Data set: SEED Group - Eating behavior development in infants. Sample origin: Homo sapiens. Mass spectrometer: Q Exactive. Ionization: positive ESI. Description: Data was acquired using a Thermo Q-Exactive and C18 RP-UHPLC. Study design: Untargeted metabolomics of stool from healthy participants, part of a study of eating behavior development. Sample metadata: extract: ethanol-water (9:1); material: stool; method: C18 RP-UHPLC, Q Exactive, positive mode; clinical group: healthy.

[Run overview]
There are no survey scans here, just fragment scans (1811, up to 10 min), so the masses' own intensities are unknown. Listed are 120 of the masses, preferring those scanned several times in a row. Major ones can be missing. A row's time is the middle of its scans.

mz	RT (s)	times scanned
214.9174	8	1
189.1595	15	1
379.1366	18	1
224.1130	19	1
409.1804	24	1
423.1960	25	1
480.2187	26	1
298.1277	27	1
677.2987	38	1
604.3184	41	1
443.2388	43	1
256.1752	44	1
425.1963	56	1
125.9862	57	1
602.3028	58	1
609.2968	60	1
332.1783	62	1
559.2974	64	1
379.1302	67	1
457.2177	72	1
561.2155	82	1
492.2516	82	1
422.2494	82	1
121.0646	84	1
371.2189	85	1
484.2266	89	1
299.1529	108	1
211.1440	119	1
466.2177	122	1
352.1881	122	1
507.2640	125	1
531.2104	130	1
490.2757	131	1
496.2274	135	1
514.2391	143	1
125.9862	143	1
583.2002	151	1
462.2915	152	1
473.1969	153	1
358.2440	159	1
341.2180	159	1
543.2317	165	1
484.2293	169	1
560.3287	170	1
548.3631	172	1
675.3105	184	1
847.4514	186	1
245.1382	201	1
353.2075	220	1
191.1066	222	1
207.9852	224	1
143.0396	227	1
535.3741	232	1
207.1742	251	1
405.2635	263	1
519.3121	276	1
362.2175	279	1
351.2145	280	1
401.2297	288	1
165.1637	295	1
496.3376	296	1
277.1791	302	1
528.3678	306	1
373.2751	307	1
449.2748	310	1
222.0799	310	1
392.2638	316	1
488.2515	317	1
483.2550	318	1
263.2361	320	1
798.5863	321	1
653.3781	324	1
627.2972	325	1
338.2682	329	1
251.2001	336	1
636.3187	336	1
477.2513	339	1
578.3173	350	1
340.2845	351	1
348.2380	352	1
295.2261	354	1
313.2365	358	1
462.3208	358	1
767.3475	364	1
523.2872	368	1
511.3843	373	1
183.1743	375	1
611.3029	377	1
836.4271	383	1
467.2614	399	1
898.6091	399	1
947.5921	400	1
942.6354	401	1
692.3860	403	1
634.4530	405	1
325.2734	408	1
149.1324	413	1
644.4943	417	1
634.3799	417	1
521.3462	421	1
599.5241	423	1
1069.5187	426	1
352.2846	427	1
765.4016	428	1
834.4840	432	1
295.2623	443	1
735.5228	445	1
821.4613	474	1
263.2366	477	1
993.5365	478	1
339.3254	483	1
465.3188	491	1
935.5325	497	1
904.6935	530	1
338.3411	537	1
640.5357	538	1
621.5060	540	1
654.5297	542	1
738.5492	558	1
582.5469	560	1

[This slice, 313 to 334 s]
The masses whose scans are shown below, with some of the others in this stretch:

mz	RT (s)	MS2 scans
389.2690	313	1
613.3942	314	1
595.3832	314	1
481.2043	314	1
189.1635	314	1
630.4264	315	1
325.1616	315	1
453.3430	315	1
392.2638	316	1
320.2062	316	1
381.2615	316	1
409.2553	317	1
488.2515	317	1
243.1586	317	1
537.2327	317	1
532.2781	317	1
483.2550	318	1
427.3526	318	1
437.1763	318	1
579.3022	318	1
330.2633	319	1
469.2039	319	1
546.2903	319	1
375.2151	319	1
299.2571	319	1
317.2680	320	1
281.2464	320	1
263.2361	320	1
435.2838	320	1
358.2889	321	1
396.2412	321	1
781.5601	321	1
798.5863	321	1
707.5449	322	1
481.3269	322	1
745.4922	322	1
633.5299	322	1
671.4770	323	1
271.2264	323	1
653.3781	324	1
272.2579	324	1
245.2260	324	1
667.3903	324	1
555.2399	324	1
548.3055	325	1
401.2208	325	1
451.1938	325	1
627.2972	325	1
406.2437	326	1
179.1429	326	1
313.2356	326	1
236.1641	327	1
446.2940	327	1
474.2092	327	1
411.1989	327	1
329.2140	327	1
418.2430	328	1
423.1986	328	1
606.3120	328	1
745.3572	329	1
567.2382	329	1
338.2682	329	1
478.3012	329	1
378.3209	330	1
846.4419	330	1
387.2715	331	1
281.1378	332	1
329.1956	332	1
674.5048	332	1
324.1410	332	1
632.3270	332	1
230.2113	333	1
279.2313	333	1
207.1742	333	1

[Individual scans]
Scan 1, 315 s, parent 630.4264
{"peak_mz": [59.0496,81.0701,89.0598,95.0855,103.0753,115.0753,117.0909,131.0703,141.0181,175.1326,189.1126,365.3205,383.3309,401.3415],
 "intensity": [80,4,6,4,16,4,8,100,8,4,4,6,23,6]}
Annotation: By mass alone: 131.0703 C6H11O3+, 117.0909 C6H13O2+, 103.0753 C5H11O2+, 89.0598 C4H9O2+, 59.0496 C3H7O+. Formula candidates: C39H56N3O4+ 0.17. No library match.

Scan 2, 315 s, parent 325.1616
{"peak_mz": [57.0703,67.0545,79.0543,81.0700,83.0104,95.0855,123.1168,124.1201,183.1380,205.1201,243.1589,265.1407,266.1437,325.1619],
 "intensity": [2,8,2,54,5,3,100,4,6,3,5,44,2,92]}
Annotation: Likely formula C15H26O6 ([M+Na]+, ion C15H26NaO6+). Class: Carboxylic acids and derivatives.
Candidates for C15H26O6 [M+Na]+, with the chance of each:
- 5% (3,6-diacetyloxy-2,4-dimethylheptyl) acetate, CC(=O)OCC(C)C(OC(C)=O)C(C)CC(C)OC(C)=O
- 4% [(3R,4S,6R)-4,6-diacetyloxy-7-methyloctan-3-yl] acetate, CCC(OC(C)=O)C(CC(OC(C)=O)C(C)C)OC(C)=O
- 3% CCCCCC(OC(C)=O)C(CCOC(C)=O)OC(C)=O (in silico)
- 88% none of these
Assigned peaks:
- 325.1619: C15H26NaO6+ precursor
- 265.1407: C13H22NaO4+ (C2H4O2 lost)
- 243.1589: C13H23O4+ (C2H3NaO2 lost)
- 183.1380: C11H19O2+
- 123.1168: C9H15+
- 83.0104: C2H4NaO2+
- 81.0700: C6H9+
- 67.0545: C5H7+

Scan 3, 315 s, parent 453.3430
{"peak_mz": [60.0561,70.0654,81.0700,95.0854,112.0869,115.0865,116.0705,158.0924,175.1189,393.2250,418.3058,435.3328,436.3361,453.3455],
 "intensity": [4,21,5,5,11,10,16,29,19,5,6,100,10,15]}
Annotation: Likely formula C24H44N4O4 ([M+H]+, ion C24H45N4O4+).
Assigned peaks:
- 453.3455: C24H45N4O4+ precursor
- 435.3328: C24H43N4O3+ (H2O lost)
- 418.3058: C24H40N3O3+ (H2O + NH3 lost)
- 175.1189: C6H15N4O2+
- 158.0924: C6H12N3O2+
- 116.0705: C5H10NO2+
- 115.0865: C5H11N2O+
- 112.0869: C5H10N3+
- 95.0854: C7H11+
- 81.0700: C6H9+
- 70.0654: C4H8N+

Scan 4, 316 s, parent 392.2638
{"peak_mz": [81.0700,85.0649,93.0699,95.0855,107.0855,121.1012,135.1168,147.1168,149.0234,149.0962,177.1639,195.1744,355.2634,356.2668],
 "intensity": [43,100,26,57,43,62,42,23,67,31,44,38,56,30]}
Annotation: Likely formula C19H34O7 ([M+NH4]+, ion C19H38NO7+).
Assigned peaks:
- 195.1744: C13H23O+
- 177.1639: C13H21+
- 149.0962: C10H13O+
- 149.0234: C8H5O3+
- 147.1168: C11H15+
- 135.1168: C10H15+
- 107.0855: C8H11+
- 95.0855: C7H11+
- 93.0699: C7H9+
- 85.0649: C5H9O+
- 81.0700: C6H9+

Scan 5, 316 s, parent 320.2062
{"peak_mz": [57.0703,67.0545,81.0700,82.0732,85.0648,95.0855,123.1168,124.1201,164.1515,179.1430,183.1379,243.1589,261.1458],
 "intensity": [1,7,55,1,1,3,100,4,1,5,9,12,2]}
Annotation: Comes out with scan 2, and together they fit one molecule, C15H26O6, as [M+Na]+ there and [M+NH4]+ here. The ion is then C15H30NO6+.
Assigned peaks:
- 243.1589: C13H23O4+ (C2H7NO2 lost)
- 183.1379: C11H19O2+
- 179.1430: C12H19O+
- 123.1168: C9H15+
- 81.0700: C6H9+
- 67.0545: C5H7+

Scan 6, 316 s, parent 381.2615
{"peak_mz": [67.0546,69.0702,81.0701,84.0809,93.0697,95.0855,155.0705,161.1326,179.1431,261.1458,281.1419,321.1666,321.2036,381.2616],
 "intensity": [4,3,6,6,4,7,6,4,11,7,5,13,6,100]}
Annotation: By mass alone: 161.1326 C12H17+, 155.0705 C8H11O3+, 95.0855 C7H11+, 93.0697 C7H9+, 84.0809 C5H10N+, 81.0701 C6H9+, 69.0702 C5H9+, 67.0546 C5H7+. Possible markers: 84.0809 (lysine or pipecolate immonium). No confident formula. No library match.

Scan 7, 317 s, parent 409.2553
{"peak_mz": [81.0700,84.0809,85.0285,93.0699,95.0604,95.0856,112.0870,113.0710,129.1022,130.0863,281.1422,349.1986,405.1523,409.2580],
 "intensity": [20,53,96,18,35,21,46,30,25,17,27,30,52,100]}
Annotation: By mass alone: 130.0863 C6H12NO2+, 129.1022 C6H13N2O+, 113.0710 C5H9N2O+, 112.0870 C5H10N3+, 95.0856 C7H11+, 95.0604 C5H7N2+, 93.0699 C7H9+, 85.0285 C4H5O2+, 84.0809 C5H10N+, 81.0700 C6H9+. Possible markers: 84.0809 (lysine or pipecolate immonium). No confident formula. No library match.

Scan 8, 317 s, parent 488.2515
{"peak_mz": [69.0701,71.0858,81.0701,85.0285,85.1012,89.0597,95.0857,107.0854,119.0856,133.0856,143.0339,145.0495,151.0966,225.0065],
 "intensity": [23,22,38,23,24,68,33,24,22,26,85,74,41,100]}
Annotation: Likely formula C20H38O10S ([M+NH4]+, ion C20H42NO10S+). A better scan would help confirm this.
Candidates for C20H38O10S [M+NH4]+, with the chance of each:
- 7% CCCCCCCCCCOCCOCCOCCOC(=O)CC(C(=O)O)S(=O)(=O)O (in silico)
- 5% CCCCCCCCCCOCCOCCOCCOC(=O)C(CC(=O)O)S(=O)(=O)O (in silico)
- 88% none of these
Assigned peaks:
- 225.0065: C6H9O7S+
- 151.0966: C6H15O4+
- 145.0495: C6H9O4+
- 143.0339: C6H7O4+
- 133.0856: C6H13O3+
- 119.0856: C9H11+
- 107.0854: C8H11+
- 95.0857: C7H11+
- 89.0597: C4H9O2+
- 85.1012: C6H13+
- 85.0285: C4H5O2+
- 81.0701: C6H9+
- 71.0858: C5H11+
- 69.0701: C5H9+

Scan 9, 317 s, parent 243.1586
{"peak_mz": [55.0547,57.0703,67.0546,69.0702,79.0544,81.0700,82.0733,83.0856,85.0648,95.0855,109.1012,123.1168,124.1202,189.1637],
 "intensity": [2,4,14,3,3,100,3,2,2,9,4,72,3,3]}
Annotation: Likely formula C13H22O4 ([M+H]+, ion C13H23O4+).
Assigned peaks:
- 123.1168: C9H15+
- 95.0855: C7H11+
- 81.0700: C6H9+
- 67.0546: C5H7+

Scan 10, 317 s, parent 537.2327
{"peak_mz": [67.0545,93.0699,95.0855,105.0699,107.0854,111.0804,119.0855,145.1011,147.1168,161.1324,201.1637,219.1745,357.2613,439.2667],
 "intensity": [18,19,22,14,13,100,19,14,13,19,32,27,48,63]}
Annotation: Likely formula C22H42O11S ([M+Na]+, ion C22H42NaO11S+). A better scan would help confirm this.
Candidates for C22H42O11S [M+Na]+, with the chance of each:
- 6% CCCCCCCCCCOCCOCCOCCOCCOC(=O)CC(C(=O)O)S(=O)(=O)O (in silico)
- 4% CCCCCCCCCCOCCOCCOCCOCCOC(=O)C(CC(=O)O)S(=O)(=O)O (in silico)
- 3% O=C(CC(C(=O)O)S(=O)(=O)O)OCCCCCCCCCCCCOCCOCCOCCO
- 87% none of these
Assigned peaks:
- 439.2667: C22H40NaO7+ (H2O4S lost)
- 357.2613: C18H38NaO5+
- 219.1745: C15H23O+
- 201.1637: C15H21+
- 161.1324: C12H17+
- 147.1168: C11H15+
- 145.1011: C11H13+
- 119.0855: C9H11+
- 111.0804: C7H11O+
- 107.0854: C8H11+
- 105.0699: C8H9+
- 95.0855: C7H11+
- 93.0699: C7H9+
- 67.0545: C5H7+

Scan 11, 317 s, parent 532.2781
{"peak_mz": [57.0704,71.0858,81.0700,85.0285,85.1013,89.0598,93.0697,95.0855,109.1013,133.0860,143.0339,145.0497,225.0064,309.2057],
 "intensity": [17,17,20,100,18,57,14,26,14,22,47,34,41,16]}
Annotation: Elutes with scan 10, and together they fit one molecule, C22H42O11S, as [M+Na]+ there and [M+NH4]+ here. That would make the ion C22H46NO11S+.
Assigned peaks:
- 225.0064: C6H9O7S+
- 145.0497: C6H9O4+
- 143.0339: C6H7O4+
- 133.0860: C6H13O3+
- 109.1013: C8H13+
- 95.0855: C7H11+
- 93.0697: C7H9+
- 89.0598: C4H9O2+
- 85.1013: C6H13+
- 85.0285: C4H5O2+
- 81.0700: C6H9+
- 71.0858: C5H11+
- 57.0704: C4H9+

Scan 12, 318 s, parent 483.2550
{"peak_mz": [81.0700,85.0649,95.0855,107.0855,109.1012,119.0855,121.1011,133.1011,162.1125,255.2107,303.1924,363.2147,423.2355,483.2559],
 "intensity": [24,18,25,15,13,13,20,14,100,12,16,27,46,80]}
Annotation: Ion formula probably C23H40NaO9+. Another ion of the same compound would help confirm this.
Assigned peaks:
- 483.2559: C23H40NaO9+ precursor
- 423.2355: C21H36NaO7+ (C2H4O2 lost)
- 363.2147: C19H32NaO5+
- 303.1924: C17H28NaO3+
- 255.2107: C19H27+
- 133.1011: C10H13+
- 119.0855: C9H11+
- 109.1012: C8H13+
- 107.0855: C8H11+
- 95.0855: C7H11+
- 85.0649: C5H9O+
- 81.0700: C6H9+

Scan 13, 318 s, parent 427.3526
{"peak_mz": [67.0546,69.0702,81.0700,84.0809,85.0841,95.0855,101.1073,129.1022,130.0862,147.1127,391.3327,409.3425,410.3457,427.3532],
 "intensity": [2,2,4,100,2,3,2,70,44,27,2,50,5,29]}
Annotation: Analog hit: 3-hydroxytetradecanoyl lysine | CCCCCCCCCCCC(O)CC(=O)NC(CCCCN)C(=O)O | [M+H]+ | delta +54.0470 | +C4H6. So [M+H]+ of C24H46N2O4.
Assigned peaks:
- 427.3532: C24H47N2O4+ precursor
- 409.3425: C24H45N2O3+ (H2O lost)
- 391.3327: C24H43N2O2+ (2 H2O lost)
- 147.1127: C6H15N2O2+
- 130.0862: C6H12NO2+
- 129.1022: C6H13N2O+
- 101.1073: C5H13N2+
- 95.0855: C7H11+
- 84.0809: C5H10N+
- 81.0700: C6H9+
- 69.0702: C5H9+
- 67.0546: C5H7+

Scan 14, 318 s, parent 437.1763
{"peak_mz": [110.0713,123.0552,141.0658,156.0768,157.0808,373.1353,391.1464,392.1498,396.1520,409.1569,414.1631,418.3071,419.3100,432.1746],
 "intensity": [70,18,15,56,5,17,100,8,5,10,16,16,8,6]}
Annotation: By mass alone: 156.0768 C6H10N3O2+, 141.0658 C6H9N2O2+, 123.0552 C6H7N2O+, 110.0713 C5H8N3+. Possible markers: 110.0713 (histidine immonium). No confident formula. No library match.

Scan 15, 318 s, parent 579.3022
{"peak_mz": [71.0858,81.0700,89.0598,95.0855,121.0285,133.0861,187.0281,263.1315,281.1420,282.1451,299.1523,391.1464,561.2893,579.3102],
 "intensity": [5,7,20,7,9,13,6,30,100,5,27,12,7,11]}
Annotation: By mass alone: 133.0861 C6H13O3+, 95.0855 C7H11+, 89.0598 C4H9O2+, 81.0700 C6H9+, 71.0858 C5H11+. Possible markers: 89.0598 (polyethylene glycol unit). Formula candidates: C28H43N4O9+ 0.26. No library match.

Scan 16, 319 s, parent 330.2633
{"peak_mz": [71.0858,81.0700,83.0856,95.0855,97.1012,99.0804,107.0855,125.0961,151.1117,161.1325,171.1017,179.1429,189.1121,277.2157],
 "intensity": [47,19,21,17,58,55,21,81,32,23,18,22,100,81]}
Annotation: Composition C18H36NO4+; not identified further.
Assigned peaks:
- 277.2157: C18H29O2+ (2 H2O + NH3 lost)
- 189.1121: C9H17O4+
- 179.1429: C12H19O+
- 171.1017: C9H15O3+
- 161.1325: C12H17+
- 151.1117: C10H15O+
- 125.0961: C8H13O+
- 107.0855: C8H11+
- 99.0804: C6H11O+
- 97.1012: C7H13+
- 95.0855: C7H11+
- 83.0856: C6H11+
- 81.0700: C6H9+
- 71.0858: C5H11+

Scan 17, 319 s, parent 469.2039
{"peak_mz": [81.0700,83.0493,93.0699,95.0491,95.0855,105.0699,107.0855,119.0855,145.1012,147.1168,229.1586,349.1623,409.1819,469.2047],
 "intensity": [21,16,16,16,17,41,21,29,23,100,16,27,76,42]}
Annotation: Likely formula C21H34O10 ([M+Na]+, ion C21H34NaO10+). Class: Carboxylic acids and derivatives.
Assigned peaks:
- 469.2047: C21H34NaO10+ precursor
- 409.1819: C19H30NaO8+ (C2H4O2 lost)
- 349.1623: C17H26NaO6+
- 229.1586: C16H21O+
- 147.1168: C11H15+
- 145.1012: C11H13+
- 119.0855: C9H11+
- 107.0855: C8H11+
- 105.0699: C8H9+
- 95.0855: C7H11+
- 95.0491: C6H7O+
- 93.0699: C7H9+
- 83.0493: C5H7O+
- 81.0700: C6H9+

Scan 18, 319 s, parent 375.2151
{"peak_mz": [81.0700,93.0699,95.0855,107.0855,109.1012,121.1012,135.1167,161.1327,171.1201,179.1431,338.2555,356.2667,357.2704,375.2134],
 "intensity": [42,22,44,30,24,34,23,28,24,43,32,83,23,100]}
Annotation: By mass alone: 161.1327 C12H17+, 135.1167 C10H15+, 109.1012 C8H13+, 107.0855 C8H11+, 95.0855 C7H11+, 93.0699 C7H9+, 81.0700 C6H9+. No confident formula. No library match.

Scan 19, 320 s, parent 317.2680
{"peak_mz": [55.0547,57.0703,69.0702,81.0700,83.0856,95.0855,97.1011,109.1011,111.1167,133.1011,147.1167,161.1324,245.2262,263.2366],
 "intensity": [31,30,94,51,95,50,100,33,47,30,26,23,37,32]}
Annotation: [M+H]+ of C18H36O4; probably 9,10-Dihydroxystearic acid, CCCCCCCCC(O)C(O)CCCCCCCC(=O)O or a near isomer.
Assigned peaks:
- 263.2366: C18H31O+ (3 H2O lost)
- 245.2262: C18H29+
- 161.1324: C12H17+
- 147.1167: C11H15+
- 133.1011: C10H13+
- 111.1167: C8H15+
- 109.1011: C8H13+
- 97.1011: C7H13+
- 95.0855: C7H11+
- 83.0856: C6H11+
- 81.0700: C6H9+
- 69.0702: C5H9+
- 57.0703: C4H9+
- 55.0547: C4H7+

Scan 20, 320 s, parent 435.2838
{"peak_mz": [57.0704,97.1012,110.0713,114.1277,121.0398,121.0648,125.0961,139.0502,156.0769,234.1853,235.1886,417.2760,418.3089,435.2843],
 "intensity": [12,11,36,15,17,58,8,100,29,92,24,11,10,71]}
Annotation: Ion formula probably C24H39N2O5+. A better scan would help confirm this.
Assigned peaks:
- 435.2843: C24H39N2O5+ precursor
- 417.2760: C24H37N2O4+ (H2O lost)
- 234.1853: C15H24NO+
- 139.0502: C6H7N2O2+
- 125.0961: C8H13O+
- 121.0648: C8H9O+
- 121.0398: C6H5N2O+
- 114.1277: C7H16N+
- 97.1012: C7H13+
- 57.0704: C4H9+

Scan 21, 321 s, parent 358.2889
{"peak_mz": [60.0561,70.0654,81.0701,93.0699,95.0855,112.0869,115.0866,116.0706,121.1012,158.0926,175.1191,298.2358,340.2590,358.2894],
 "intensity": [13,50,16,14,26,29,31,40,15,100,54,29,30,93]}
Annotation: By mass alone: 158.0926 C6H12N3O2+, 116.0706 C5H10NO2+, 115.0866 C5H11N2O+, 112.0869 C5H10N3+, 95.0855 C7H11+, 93.0699 C7H9+, 81.0701 C6H9+, 70.0654 C4H8N+. Possible markers: 70.0654 (proline immonium). No confident formula. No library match.

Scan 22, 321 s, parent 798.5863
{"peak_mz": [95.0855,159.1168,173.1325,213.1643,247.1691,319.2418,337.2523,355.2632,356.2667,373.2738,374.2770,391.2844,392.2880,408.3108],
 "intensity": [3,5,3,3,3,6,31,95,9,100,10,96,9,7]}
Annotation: Ion formula probably C48H80NO8+. Another ion of the same compound would help confirm this.
Assigned peaks:
- 408.3108: C24H42NO4+
- 391.2844: C24H39O4+
- 373.2738: C24H37O3+
- 355.2632: C24H35O2+
- 337.2523: C24H33O+
- 319.2418: C24H31+
- 159.1168: C12H15+

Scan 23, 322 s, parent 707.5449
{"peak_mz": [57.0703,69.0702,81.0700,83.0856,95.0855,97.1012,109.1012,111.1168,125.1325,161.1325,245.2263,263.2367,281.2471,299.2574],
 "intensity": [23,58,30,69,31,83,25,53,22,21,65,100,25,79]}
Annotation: Formula candidates: C42H75O8+ 0.86. The first would be C42H74O8 as [M+H]+. Assuming C42H75O8+: fragments: 299.2574 C18H35O3+, 281.2471 C18H33O2+, 263.2367 C18H31O+, 245.2263 C18H29+, 161.1325 C12H17+, 125.1325 C9H17+, 111.1168 C8H15+, 109.1012 C8H13+, 97.1012 C7H13+, 95.0855 C7H11+, 83.0856 C6H11+, 81.0700 C6H9+, 69.0702 C5H9+, 57.0703 C4H9+. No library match.

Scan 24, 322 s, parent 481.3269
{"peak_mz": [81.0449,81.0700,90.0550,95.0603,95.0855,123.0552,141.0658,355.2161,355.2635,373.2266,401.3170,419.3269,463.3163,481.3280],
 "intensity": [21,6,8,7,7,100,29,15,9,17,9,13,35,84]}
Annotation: Ion formula probably C29H46NaO4+. Another ion of the same compound would help confirm this. Much of the strong signal is not assigned to this ion.

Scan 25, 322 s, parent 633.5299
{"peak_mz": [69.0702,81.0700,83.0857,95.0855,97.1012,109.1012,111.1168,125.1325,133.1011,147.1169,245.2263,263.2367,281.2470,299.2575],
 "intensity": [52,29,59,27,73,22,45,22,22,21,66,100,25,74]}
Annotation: Comes out with scan 19, and together they fit one molecule, C18H36O4, as [M+H]+ there and [2M+H]+ here. That would make the ion C36H73O8+.
Assigned peaks:
- 299.2575: C18H35O3+
- 281.2470: C18H33O2+
- 263.2367: C18H31O+
- 245.2263: C18H29+
- 147.1169: C11H15+
- 133.1011: C10H13+
- 125.1325: C9H17+
- 111.1168: C8H15+
- 109.1012: C8H13+
- 97.1012: C7H13+
- 95.0855: C7H11+
- 83.0857: C6H11+
- 81.0700: C6H9+
- 69.0702: C5H9+

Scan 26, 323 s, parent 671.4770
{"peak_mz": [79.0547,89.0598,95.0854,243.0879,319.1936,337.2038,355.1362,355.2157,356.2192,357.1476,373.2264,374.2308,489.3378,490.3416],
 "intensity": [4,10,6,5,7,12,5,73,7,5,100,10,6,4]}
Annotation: By mass alone: 95.0854 C7H11+, 89.0598 C4H9O2+. No confident formula. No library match.

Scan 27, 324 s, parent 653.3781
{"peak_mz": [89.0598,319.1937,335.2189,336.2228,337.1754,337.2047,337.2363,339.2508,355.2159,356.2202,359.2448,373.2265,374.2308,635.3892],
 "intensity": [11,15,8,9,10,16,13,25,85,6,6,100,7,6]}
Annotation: By mass alone: 89.0598 C4H9O2+. No confident formula. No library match.

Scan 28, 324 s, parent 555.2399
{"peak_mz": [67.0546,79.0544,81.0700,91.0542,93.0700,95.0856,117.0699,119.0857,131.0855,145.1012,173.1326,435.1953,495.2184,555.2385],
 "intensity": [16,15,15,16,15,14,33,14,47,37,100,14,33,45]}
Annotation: Ion formula probably C25H40NaO12+. Another ion of the same compound would help confirm this.
Assigned peaks:
- 555.2385: C25H40NaO12+ precursor
- 495.2184: C23H36NaO10+ (C2H4O2 lost)
- 173.1326: C13H17+
- 145.1012: C11H13+
- 131.0855: C10H11+
- 119.0857: C9H11+
- 117.0699: C9H9+
- 95.0856: C7H11+
- 93.0700: C7H9+
- 91.0542: C7H7+
- 81.0700: C6H9+
- 79.0544: C6H7+
- 67.0546: C5H7+

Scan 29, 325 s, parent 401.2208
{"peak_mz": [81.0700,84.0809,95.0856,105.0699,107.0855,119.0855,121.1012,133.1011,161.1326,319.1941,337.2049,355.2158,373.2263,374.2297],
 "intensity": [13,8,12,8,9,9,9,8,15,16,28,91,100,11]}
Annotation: Losses from the precursor: CO to 373.2263, CH2O2 to 355.2158. Formula candidates: C26H29N2O2+ 0.51. The first would be C26H28N2O2 as [M+H]+. Assuming C26H29N2O2+: peaks explained: 373.2263 C25H29N2O+, 355.2158 C25H27N2+, 161.1326 C12H17+, 133.1011 C10H13+, 119.0855 C9H11+, 107.0855 C8H11+, 105.0699 C8H9+, 95.0856 C7H11+, 84.0809 C5H10N+, 81.0700 C6H9+. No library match.

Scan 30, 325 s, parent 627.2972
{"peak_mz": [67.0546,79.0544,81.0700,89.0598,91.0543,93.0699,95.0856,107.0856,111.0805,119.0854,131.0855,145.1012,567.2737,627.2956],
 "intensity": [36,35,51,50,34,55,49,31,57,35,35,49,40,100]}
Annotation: By mass alone: 145.1012 C11H13+, 131.0855 C10H11+, 119.0854 C9H11+, 111.0805 C7H11O+, 107.0856 C8H11+, 95.0856 C7H11+, 93.0699 C7H9+, 91.0543 C7H7+, 89.0598 C4H9O2+, 81.0700 C6H9+, 79.0544 C6H7+, 67.0546 C5H7+. Possible markers: 91.0543 (benzyl or tropylium), 89.0598 (polyethylene glycol unit). Formula candidates: C26H47N2O15+ 0.20. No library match.

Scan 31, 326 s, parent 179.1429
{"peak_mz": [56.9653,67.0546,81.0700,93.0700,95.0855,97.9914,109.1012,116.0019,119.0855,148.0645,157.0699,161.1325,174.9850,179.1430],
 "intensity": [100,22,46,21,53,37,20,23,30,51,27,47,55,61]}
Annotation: Composition C12H19O+; not identified further.
Assigned peaks:
- 179.1430: C12H19O+ precursor
- 161.1325: C12H17+ (H2O lost)
- 119.0855: C9H11+ (C3H8O lost)
- 109.1012: C8H13+ (C4H6O lost)
- 95.0855: C7H11+ (C5H8O lost)
- 93.0700: C7H9+ (C5H10O lost)
- 81.0700: C6H9+ (C6H10O lost)
- 67.0546: C5H7+

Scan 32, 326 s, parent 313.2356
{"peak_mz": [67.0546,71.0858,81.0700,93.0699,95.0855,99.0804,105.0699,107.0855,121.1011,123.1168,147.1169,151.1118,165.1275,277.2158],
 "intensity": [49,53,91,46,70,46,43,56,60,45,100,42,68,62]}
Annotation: Losses from the precursor: 2 H2O to 277.2158. By mass alone: 165.1275 C11H17O+, 151.1118 C10H15O+, 123.1168 C9H15+, 107.0855 C8H11+, 105.0699 C8H9+, 99.0804 C6H11O+, 95.0855 C7H11+, 93.0699 C7H9+, 81.0700 C6H9+, 71.0858 C5H11+, 67.0546 C5H7+. No confident formula. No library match.

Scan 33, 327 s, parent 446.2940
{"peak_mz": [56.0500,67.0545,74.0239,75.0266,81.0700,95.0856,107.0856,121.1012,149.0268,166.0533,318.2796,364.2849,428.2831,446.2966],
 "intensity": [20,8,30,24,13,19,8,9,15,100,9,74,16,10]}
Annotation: Losses from the precursor: H2O to 428.2831. Formula candidates: C23H44NO5S+ 0.65. The first would be C23H43NO5S as [M+H]+. Assuming C23H44NO5S+: assigned ions: 428.2831 C23H42NO4S+, 364.2849 C22H38NO3+, 318.2796 C21H36NO+, 166.0533 C5H12NO3S+, 149.0268 C5H9O3S+, 107.0856 C8H11+, 95.0856 C7H11+, 81.0700 C6H9+, 75.0266 C3H7S+, 74.0239 C2H4NO2+, 67.0545 C5H7+, 56.0500 C3H6N+. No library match.

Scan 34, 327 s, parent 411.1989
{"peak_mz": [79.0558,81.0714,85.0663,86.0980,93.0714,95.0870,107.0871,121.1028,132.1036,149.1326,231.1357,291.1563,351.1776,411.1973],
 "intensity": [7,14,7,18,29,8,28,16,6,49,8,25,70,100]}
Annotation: Losses from the precursor: C2H4O2 to 351.1776, C6H12O6 to 231.1357. By mass alone: 149.1326 C11H17+. No confident formula. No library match.

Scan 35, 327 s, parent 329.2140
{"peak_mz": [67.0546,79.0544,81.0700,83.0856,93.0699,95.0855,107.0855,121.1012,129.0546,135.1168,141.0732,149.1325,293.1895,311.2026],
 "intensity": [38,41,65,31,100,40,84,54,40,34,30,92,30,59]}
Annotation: Formula candidates: C18H33O3S+ 0.67. Assuming C18H33O3S+: fragment formulas: 311.2026 C18H31O2S+, 149.1325 C11H17+, 141.0732 C8H13S+, 135.1168 C10H15+, 129.0546 C6H9O3+, 107.0855 C8H11+, 95.0855 C7H11+, 93.0699 C7H9+, 83.0856 C6H11+, 81.0700 C6H9+, 79.0544 C6H7+, 67.0546 C5H7+. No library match.

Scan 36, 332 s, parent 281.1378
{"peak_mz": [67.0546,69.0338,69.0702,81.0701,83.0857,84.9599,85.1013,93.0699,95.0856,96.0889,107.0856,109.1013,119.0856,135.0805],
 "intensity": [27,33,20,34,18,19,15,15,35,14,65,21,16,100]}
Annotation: Composition C15H21O5+; not identified further.
Assigned peaks:
- 135.0805: C9H11O+
- 119.0856: C9H11+
- 109.1013: C8H13+
- 107.0856: C8H11+
- 95.0856: C7H11+
- 93.0699: C7H9+
- 85.1013: C6H13+
- 83.0857: C6H11+
- 81.0701: C6H9+
- 69.0702: C5H9+
- 69.0338: C4H5O+
- 67.0546: C5H7+

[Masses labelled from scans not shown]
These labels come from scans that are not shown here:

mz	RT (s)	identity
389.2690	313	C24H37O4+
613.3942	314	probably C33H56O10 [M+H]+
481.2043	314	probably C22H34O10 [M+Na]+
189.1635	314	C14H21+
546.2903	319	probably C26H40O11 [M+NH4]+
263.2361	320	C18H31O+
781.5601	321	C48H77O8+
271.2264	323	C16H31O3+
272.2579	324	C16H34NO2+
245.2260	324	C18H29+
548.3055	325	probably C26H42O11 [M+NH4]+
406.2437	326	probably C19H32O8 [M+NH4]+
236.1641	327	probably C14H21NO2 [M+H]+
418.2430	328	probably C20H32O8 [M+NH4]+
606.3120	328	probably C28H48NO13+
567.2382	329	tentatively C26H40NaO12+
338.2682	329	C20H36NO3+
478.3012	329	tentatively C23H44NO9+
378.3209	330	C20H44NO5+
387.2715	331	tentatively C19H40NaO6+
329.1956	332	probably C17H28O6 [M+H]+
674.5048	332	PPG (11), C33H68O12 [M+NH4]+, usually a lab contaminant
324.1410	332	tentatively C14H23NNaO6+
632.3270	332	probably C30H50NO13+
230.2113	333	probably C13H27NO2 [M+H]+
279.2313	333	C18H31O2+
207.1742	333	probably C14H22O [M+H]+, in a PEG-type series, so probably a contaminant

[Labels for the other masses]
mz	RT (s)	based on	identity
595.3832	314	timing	probably [M+H-H2O]+ of the molecule that gives 613.3942 (C33H56O10)
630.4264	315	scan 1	unlabelled
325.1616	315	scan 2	probably C15H26O6 [M+Na]+
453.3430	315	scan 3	probably C24H44N4O4 [M+H]+
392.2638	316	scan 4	probably C19H34O7 [M+NH4]+
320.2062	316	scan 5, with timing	probably [M+NH4]+ of the molecule that gives 325.1616 (C15H26O6)
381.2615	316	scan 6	unlabelled
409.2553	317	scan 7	unlabelled
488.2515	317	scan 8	probably C20H38O10S [M+NH4]+
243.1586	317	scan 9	probably C13H22O4 [M+H]+
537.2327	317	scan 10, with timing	probably [M+Na]+ of the molecule that gives 532.2781 (C22H42O11S)
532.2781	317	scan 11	probably C22H42O11S [M+NH4]+
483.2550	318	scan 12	tentatively C23H40NaO9+
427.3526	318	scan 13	probably C24H46N2O4 [M+H]+
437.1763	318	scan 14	unlabelled
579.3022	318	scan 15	unlabelled
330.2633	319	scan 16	C18H36NO4+
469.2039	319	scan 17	probably C21H34O10 [M+Na]+
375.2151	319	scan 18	unlabelled
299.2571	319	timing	probably [M+H-H2O]+ of the molecule that gives 317.2680 (likely 9,10-Dihydroxystearic acid or an isomer)
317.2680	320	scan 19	likely 9,10-Dihydroxystearic acid or an isomer, C18H36O4 [M+H]+
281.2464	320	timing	probably [M+H-2H2O]+ of the molecule that gives 317.2680 (likely 9,10-Dihydroxystearic acid or an isomer)
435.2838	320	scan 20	tentatively C24H39N2O5+
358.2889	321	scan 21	unlabelled
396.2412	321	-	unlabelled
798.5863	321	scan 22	tentatively C48H80NO8+
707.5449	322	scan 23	unlabelled
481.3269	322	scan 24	tentatively C29H46NaO4+ (the spectrum may be mixed)
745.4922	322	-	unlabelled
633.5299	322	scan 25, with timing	probably [2M+H]+ of the molecule that gives 317.2680 (likely 9,10-Dihydroxystearic acid or an isomer)
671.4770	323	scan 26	unlabelled
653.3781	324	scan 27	unlabelled
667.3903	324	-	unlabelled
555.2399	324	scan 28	tentatively C25H40NaO12+
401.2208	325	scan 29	unlabelled
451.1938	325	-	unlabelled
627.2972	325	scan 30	unlabelled
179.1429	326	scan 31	C12H19O+
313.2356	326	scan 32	unlabelled
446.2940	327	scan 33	unlabelled
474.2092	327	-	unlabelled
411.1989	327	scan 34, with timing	probably [M+Na]+ of the molecule that gives 406.2437 (C19H32O8)
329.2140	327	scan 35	unlabelled
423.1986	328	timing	probably [M+Na]+ of the molecule that gives 418.2430 (C20H32O8)
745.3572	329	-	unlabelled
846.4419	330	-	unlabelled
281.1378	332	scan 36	C15H21O5+

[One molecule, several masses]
- At 314 s, 2 masses probably come from one molecule, C33H56O10: 613.3942 [M+H]+ and 595.3832 [M+H-H2O]+.
- At 315 s, 2 masses probably come from one molecule, C15H26O6: 325.1616 [M+Na]+ and 320.2062 [M+NH4]+.
- At 317 s, 2 masses probably come from one molecule, C22H42O11S: 532.2781 [M+NH4]+ and 537.2327 [M+Na]+.
- At 320 s, 4 masses probably come from one molecule, likely 9,10-Dihydroxystearic acid or an isomer (C18H36O4): 317.2680 [M+H]+, 299.2571 [M+H-H2O]+, 281.2464 [M+H-2H2O]+ and 633.5299 [2M+H]+.
- At 326 s, 2 masses probably come from one molecule, C19H32O8: 406.2437 [M+NH4]+ and 411.1989 [M+Na]+.
- At 328 s, 2 masses probably come from one molecule, C20H32O8: 418.2430 [M+NH4]+ and 423.1986 [M+Na]+.